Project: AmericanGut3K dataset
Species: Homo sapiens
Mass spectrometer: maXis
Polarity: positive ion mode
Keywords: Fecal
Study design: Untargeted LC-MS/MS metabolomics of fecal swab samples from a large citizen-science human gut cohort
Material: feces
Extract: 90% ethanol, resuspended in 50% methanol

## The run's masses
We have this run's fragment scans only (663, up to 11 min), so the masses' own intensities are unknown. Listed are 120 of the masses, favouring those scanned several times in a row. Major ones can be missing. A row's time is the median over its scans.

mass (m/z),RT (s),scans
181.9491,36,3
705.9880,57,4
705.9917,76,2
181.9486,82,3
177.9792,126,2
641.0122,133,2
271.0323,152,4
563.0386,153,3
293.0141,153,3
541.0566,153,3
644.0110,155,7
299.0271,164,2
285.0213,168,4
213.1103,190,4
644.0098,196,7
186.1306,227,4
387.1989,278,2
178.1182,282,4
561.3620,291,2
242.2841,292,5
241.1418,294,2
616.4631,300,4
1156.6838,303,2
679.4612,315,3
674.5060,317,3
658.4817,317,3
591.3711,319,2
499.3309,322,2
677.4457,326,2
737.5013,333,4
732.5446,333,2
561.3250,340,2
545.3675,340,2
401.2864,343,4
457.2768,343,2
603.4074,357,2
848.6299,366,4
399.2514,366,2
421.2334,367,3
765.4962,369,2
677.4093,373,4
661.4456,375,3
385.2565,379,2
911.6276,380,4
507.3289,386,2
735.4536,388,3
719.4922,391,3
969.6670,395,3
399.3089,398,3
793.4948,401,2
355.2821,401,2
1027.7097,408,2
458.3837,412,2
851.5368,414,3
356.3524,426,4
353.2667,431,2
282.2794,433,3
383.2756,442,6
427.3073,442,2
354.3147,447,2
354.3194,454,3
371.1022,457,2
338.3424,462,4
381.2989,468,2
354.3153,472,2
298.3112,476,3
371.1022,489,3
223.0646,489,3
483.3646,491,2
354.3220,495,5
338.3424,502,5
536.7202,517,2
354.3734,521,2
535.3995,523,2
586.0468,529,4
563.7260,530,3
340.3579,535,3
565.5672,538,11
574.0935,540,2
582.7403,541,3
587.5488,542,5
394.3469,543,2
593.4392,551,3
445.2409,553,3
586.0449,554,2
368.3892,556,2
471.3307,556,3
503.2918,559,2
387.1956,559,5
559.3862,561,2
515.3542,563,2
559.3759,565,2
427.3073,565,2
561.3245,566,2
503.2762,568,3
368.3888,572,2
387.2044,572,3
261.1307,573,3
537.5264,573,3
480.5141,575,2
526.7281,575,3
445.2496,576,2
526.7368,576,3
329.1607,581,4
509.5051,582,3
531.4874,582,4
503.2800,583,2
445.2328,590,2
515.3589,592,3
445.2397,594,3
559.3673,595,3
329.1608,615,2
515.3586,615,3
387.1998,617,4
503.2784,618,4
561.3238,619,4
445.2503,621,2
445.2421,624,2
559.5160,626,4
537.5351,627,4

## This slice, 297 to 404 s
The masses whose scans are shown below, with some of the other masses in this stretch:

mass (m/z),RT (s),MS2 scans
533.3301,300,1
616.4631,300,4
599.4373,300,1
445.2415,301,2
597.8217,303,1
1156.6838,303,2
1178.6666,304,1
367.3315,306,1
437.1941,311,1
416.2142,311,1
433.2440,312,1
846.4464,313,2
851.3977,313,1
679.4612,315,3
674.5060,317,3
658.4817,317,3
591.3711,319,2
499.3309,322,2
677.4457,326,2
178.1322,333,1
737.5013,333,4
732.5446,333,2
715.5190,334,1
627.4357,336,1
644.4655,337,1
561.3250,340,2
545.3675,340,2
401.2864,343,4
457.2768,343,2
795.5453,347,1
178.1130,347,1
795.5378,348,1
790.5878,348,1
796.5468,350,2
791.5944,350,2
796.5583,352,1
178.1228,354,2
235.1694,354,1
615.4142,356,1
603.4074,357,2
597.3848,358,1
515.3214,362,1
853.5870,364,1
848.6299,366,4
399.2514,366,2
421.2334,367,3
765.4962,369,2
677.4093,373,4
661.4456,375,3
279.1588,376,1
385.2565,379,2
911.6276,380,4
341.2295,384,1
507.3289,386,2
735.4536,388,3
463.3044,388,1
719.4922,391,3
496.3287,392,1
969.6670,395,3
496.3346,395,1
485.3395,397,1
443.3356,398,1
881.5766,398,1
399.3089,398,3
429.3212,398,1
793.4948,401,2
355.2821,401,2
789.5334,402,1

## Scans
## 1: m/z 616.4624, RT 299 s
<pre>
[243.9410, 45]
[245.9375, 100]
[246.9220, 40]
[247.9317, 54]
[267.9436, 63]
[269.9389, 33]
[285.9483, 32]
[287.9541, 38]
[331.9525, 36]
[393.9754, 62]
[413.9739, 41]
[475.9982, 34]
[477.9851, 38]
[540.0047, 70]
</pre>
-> Ion formula probably C30H66NO11+. A better scan would help confirm this. Much of the strong signal is not assigned to this ion.

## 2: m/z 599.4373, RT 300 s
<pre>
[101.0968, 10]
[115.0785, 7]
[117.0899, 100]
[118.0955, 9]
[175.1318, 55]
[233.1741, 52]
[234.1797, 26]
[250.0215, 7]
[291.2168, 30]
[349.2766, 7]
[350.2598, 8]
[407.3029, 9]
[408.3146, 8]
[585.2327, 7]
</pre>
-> Tentatively PPG (10), CC(O)COC(C)COC(C)COC(C)COC(C)COC(C)COC(C)COC(C)COC(C)COC(C)CO (C30H62O11, [M+H]+). Estimated probability 0.58. Likely class: Organooxygen compounds.
Peaks:
101.0968 C6H13O+
117.0899 C6H13O2+
175.1318 C9H19O3+
233.1741 C12H25O4+
291.2168 C15H31O5+
Ranked candidates for C30H62O11 [M+H]+:
PPG (10), CC(O)COC(C)COC(C)COC(C)COC(C)COC(C)COC(C)COC(C)COC(C)COC(C)CO (58%)
CC(O)COC(C)COC(C)COC(C)COC(C)COCC(C)OCC(C)OCC(C)OCC(C)OCC(C)O (17%)
none of these (25%)

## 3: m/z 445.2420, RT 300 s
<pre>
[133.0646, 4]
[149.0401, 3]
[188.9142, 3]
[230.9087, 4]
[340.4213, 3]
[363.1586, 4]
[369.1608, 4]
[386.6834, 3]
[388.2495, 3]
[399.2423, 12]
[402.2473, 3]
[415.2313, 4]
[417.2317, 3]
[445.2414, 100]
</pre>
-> Ion formula probably C20H38NaO9+. A better scan would help confirm this.

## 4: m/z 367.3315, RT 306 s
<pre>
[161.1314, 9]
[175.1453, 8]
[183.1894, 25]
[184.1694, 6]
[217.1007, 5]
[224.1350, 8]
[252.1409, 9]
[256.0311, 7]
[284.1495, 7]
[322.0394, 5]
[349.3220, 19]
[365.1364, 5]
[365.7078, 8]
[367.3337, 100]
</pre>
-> Ion formula probably C22H43N2O2+. A better scan would help confirm this.

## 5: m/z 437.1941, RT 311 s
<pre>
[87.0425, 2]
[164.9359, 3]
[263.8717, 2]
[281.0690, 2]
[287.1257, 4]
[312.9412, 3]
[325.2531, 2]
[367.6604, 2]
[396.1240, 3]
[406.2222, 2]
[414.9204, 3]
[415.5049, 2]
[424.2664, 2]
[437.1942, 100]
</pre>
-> Ion formula probably C24H30NaO6+. A better scan would help confirm this.

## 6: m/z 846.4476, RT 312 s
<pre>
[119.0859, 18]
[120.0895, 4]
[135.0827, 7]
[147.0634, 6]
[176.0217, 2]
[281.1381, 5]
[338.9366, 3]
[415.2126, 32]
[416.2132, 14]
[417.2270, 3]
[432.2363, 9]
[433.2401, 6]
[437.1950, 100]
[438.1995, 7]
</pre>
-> Ion formula probably C48H64NO12+. This ion alone may not settle the call. Estimated probability 0.68.
Peaks:
119.0859 C9H11+
281.1381 C15H21O5+
415.2126 C24H31O6+
432.2363 C24H34NO6+
433.2401 C21H37O9+
437.1950 C26H29O6+

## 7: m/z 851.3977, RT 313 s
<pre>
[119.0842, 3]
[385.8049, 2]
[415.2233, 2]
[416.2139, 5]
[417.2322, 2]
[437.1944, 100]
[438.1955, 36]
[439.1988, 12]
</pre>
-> Ion formula probably C48H60NaO12+. Estimated probability 0.79.

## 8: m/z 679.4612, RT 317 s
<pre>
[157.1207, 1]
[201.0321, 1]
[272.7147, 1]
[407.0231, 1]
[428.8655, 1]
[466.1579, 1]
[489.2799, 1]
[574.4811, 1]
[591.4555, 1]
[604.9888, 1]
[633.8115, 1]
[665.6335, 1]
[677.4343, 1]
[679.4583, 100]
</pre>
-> Ion formula probably C33H68NaO12+. This ion alone may not settle the call.

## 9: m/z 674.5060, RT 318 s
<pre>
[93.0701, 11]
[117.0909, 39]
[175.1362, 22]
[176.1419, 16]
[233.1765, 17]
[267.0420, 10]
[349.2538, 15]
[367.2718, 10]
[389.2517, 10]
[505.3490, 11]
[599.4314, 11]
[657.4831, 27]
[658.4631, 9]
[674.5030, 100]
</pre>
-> Composition C33H72NO12+; not identified further. A better scan would help confirm this.

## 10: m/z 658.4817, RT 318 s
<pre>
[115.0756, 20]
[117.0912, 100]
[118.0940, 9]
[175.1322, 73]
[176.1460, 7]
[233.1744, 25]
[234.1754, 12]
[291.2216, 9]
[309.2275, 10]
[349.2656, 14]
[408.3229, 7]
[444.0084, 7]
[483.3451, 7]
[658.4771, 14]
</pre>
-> By mass alone: 117.0912 C6H13O2+, 115.0756 C6H11O2+. Candidate ion formulas, none certain: C35H68N3O6S+, score 0.11. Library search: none.

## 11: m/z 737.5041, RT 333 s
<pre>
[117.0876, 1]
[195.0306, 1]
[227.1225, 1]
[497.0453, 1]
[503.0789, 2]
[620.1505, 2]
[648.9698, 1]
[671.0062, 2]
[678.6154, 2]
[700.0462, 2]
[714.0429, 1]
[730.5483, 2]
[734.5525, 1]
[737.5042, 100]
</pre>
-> Composition C36H74NaO13+; not identified further. This ion alone may not settle the call.

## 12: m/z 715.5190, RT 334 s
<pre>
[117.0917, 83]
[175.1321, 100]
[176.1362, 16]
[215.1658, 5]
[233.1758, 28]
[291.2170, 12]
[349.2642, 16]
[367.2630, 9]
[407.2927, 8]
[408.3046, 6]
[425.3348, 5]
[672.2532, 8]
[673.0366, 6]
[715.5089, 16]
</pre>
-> [M+H]+ of C36H74O13, probably PPG (12), CC(O)COC(C)COC(C)COC(C)COC(C)COC(C)COC(C)COC(C)COC(C)COC(C)COC(C)COC(C)CO. Estimated probability 0.78. Likely class: Organooxygen compounds. A better scan would help confirm this.
Peaks:
117.0917 C6H13O2+
175.1321 C9H19O3+
291.2170 C15H31O5+
367.2630 C25H35O2+
Ranked candidates for C36H74O13 [M+H]+:
PPG (12), CC(O)COC(C)COC(C)COC(C)COC(C)COC(C)COC(C)COC(C)COC(C)COC(C)COC(C)COC(C)CO (78%)
none of these (22%)

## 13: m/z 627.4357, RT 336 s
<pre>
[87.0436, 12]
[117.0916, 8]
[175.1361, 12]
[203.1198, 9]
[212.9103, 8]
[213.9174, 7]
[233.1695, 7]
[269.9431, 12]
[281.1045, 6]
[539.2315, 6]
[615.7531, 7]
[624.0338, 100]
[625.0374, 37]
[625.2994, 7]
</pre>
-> By mass alone: 117.0916 C6H13O2+, 87.0436 C4H7O2+. Formula: undetermined. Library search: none.

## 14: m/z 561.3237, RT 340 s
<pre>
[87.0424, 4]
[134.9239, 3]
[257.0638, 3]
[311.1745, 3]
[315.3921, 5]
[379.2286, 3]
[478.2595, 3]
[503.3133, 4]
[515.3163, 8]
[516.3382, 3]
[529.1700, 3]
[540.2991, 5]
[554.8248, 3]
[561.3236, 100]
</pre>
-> Composition C26H50NaO11+; not identified further. A better scan would help confirm this.

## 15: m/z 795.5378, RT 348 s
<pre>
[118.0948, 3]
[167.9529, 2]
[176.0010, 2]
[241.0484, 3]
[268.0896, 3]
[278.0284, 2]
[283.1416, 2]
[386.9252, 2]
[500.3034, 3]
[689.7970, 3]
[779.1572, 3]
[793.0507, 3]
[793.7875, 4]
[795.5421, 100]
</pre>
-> Ion formula probably C39H80NaO14+. This ion alone may not settle the call.

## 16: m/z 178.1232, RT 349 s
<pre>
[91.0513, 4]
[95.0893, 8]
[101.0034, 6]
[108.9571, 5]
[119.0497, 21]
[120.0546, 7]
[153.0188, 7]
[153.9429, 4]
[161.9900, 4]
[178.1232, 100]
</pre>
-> Ion formula probably C11H16NO+.

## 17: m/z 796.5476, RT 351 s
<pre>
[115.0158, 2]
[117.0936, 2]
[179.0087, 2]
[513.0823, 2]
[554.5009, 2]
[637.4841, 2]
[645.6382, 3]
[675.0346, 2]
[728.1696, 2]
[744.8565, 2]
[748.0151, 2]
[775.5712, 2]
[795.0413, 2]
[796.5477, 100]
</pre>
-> Ion formula probably C42H80NNaO9P+. This ion alone may not settle the call.

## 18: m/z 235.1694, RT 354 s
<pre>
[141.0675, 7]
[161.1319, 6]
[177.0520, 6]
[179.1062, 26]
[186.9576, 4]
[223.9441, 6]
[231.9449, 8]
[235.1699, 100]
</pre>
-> Ion formula probably C15H23O2+. Estimated probability 0.84.
Peaks:
161.1319 C12H17+ (loss of C3H6O2)
179.1062 C11H15O2+ (loss of C4H8)
235.1699 C15H23O2+ (precursor)

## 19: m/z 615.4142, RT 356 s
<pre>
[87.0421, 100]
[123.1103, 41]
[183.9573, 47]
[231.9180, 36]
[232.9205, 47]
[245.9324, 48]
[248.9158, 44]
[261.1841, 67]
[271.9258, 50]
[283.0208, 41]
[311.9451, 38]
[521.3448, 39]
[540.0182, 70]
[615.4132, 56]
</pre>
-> Ion formula probably C33H59O10+. A better scan would help confirm this. Much of the strong signal is not assigned to this ion.

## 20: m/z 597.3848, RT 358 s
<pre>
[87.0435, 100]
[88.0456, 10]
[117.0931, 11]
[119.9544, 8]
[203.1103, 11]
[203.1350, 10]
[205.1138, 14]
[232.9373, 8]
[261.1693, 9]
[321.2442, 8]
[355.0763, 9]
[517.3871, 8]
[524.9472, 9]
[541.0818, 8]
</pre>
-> Ion formula probably C29H57O12+. Estimated probability 0.56.
Peaks:
87.0435 C4H7O2+
261.1693 C13H25O5+

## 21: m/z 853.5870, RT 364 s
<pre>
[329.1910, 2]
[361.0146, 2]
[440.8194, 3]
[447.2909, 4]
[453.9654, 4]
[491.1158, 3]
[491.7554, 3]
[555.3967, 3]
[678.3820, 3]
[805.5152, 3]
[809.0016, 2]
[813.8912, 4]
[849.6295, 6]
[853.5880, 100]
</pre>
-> Ion formula probably C42H86NaO15+. This ion alone may not settle the call.

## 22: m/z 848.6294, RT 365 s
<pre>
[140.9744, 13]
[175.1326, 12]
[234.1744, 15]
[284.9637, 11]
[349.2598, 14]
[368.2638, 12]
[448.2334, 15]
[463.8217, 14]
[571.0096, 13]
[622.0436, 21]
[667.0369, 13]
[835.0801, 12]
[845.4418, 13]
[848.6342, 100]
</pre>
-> Ion formula probably C42H90NO15+. A better scan would help confirm this.

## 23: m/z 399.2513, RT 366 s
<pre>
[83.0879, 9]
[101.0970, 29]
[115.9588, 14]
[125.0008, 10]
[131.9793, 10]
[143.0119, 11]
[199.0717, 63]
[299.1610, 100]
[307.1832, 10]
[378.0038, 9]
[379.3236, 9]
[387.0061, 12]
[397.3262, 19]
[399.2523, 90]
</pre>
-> Tentatively Tri(butoxyethyl)phosphate, CCCCOCCOP(=O)(OCCOCCCC)OCCOCCCC (C18H39O7P, [M+H]+). Estimated probability 0.57. Likely class: Organic phosphoric acids and derivatives.
Peaks:
199.0717 C6H16O5P+
299.1610 C12H28O6P+
Ranked candidates for C18H39O7P [M+H]+:
Tri(butoxyethyl)phosphate, CCCCOCCOP(=O)(OCCOCCCC)OCCOCCCC (73%)
tris[1-(2-methylpropoxy)ethyl] phosphate, CC(C)COC(C)OP(=O)(OC(C)OCC(C)C)OC(C)OCC(C)C (8%)
none of these (19%)

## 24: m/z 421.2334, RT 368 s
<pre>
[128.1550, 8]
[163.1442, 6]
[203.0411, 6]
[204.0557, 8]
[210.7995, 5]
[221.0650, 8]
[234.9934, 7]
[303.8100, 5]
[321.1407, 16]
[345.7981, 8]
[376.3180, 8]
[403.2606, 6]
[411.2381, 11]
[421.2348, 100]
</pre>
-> Comes out with scan 23, and together they fit one molecule, C18H39O7P, as [M+H]+ there and [M+Na]+ here. That would make the ion C18H39NaO7P+.

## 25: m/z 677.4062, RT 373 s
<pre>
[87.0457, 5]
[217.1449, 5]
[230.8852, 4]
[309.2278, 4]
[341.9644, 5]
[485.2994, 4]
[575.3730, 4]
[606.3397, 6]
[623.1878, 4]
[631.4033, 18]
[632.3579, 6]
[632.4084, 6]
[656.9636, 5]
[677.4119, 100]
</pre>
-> Ion formula probably C34H61O13+. A better scan would help confirm this.

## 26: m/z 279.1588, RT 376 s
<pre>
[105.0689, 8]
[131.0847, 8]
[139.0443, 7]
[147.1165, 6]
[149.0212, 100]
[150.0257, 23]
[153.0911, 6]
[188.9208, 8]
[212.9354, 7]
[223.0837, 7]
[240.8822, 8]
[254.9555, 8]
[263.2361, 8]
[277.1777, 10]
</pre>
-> Ion C16H23O4+, likely [M+H]+ of C16H22O4; structure open. Much of the strong signal is not assigned to this ion.

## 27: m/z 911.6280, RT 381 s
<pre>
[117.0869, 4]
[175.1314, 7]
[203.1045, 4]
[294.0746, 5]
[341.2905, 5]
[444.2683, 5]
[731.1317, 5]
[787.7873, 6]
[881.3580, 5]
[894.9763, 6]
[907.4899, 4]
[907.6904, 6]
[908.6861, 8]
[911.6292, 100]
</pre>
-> Ion formula probably C45H92NaO16+. This ion alone may not settle the call.

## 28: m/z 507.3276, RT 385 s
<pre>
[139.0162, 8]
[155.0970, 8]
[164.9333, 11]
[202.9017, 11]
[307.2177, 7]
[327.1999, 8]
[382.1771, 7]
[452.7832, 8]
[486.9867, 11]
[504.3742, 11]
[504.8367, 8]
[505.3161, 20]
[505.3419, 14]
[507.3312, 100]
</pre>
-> Ion formula probably C27H48NaO7+. A better scan would help confirm this.

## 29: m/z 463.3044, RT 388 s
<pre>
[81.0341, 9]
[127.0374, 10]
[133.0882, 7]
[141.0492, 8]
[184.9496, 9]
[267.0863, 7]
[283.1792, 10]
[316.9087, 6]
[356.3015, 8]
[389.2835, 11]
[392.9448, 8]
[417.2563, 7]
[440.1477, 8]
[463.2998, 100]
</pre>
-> Ion formula probably C25H44NaO6+. This ion alone may not settle the call.

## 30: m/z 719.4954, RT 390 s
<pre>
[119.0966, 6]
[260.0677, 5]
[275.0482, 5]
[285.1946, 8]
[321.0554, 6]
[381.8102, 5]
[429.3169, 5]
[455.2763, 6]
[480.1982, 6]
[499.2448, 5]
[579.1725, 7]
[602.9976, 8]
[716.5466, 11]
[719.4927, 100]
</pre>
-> Ion formula probably C36H72NaO12+. This ion alone may not settle the call.

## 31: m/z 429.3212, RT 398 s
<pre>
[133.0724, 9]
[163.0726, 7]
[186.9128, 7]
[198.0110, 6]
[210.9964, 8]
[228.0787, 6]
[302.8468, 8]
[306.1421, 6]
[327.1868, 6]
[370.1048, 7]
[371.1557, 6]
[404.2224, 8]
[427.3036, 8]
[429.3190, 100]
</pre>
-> Ion formula probably C24H45O6+. A better scan would help confirm this.

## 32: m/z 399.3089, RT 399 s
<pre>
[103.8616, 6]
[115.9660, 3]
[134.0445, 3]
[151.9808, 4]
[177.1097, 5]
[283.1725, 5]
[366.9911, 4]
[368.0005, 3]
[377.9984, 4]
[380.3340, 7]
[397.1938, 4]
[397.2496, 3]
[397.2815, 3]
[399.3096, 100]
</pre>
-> Ion formula probably C21H44NaO5+. This ion alone may not settle the call.

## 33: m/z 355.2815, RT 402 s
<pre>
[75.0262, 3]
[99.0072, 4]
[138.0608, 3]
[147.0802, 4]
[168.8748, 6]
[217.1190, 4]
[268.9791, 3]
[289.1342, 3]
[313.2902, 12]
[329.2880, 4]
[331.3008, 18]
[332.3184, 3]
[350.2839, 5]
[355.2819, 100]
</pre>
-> Ion formula probably C21H39O4+. A better scan would help confirm this.

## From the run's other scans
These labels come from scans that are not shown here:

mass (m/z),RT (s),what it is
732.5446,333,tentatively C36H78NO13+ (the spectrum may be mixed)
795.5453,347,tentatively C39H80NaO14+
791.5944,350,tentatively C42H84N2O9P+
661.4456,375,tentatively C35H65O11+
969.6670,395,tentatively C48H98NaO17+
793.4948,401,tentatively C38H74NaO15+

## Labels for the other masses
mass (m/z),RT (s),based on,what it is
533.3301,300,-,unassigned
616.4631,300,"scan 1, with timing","probably [M+NH4]+ of the molecule that gives 599.4373 (tentatively PPG (10)), usually a lab contaminant"
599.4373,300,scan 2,"tentatively PPG (10), C30H62O11 [M+H]+, usually a lab contaminant"
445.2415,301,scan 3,tentatively C20H38NaO9+
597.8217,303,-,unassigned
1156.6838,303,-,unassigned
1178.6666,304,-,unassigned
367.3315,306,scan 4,tentatively C22H43N2O2+
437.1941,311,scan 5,tentatively C24H30NaO6+
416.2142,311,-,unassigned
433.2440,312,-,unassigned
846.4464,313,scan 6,tentatively C48H64NO12+
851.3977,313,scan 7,tentatively C48H60NaO12+
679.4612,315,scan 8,tentatively C33H68NaO12+
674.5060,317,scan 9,probably C33H72NO12+
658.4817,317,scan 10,unassigned
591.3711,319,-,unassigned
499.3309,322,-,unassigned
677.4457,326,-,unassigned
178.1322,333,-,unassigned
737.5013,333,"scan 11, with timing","probably [M+Na]+ of the molecule that gives 715.5190 (likely PPG (12)), usually a lab contaminant"
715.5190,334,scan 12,"likely PPG (12), C36H74O13 [M+H]+, usually a lab contaminant"
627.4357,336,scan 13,unassigned
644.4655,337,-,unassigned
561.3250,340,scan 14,probably C26H50NaO11+
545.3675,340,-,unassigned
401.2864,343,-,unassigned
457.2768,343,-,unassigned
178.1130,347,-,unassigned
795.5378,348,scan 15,tentatively C39H80NaO14+
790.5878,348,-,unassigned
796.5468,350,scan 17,tentatively C42H80NNaO9P+
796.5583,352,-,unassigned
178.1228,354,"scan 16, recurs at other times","tentatively C11H16NO+ (perhaps background, or a peak's tail)"
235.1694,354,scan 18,tentatively C15H23O2+
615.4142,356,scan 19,tentatively C33H59O10+ (the spectrum may be mixed)
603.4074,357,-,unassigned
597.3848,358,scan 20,tentatively C29H57O12+
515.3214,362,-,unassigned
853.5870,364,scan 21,tentatively C42H86NaO15+
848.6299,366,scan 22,tentatively C42H90NO15+
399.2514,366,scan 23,"tentatively Tri(butoxyethyl)phosphate, C18H39O7P [M+H]+, usually a lab contaminant"
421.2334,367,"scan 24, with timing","probably [M+Na]+ of the molecule that gives 399.2514 (tentatively Tri(butoxyethyl)phosphate), usually a lab contaminant"
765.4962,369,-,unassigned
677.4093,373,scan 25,tentatively C34H61O13+
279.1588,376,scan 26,probably C16H22O4 [M+H]+ (the spectrum may be mixed)
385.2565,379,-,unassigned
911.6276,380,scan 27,tentatively C45H92NaO16+
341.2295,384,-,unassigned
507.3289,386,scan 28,tentatively C27H48NaO7+
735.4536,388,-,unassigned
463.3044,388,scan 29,tentatively C25H44NaO6+
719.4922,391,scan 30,tentatively C36H72NaO12+
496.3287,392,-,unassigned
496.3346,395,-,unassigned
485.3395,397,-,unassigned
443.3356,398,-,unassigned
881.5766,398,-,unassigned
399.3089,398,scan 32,tentatively C21H44NaO5+
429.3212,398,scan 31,tentatively C24H45O6+
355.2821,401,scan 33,tentatively C21H39O4+
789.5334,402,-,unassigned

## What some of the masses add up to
- At 300 s, 2 masses probably come from one molecule, tentatively PPG (10) (C30H62O11), usually a lab contaminant: 599.4373 [M+H]+ and 616.4631 [M+NH4]+.
- At 334 s, 2 masses probably come from one molecule, likely PPG (12) (C36H74O13), usually a lab contaminant: 715.5190 [M+H]+ and 737.5013 [M+Na]+.
- At 366 s, 2 masses probably come from one molecule, tentatively Tri(butoxyethyl)phosphate (C18H39O7P), usually a lab contaminant: 399.2514 [M+H]+ and 421.2334 [M+Na]+.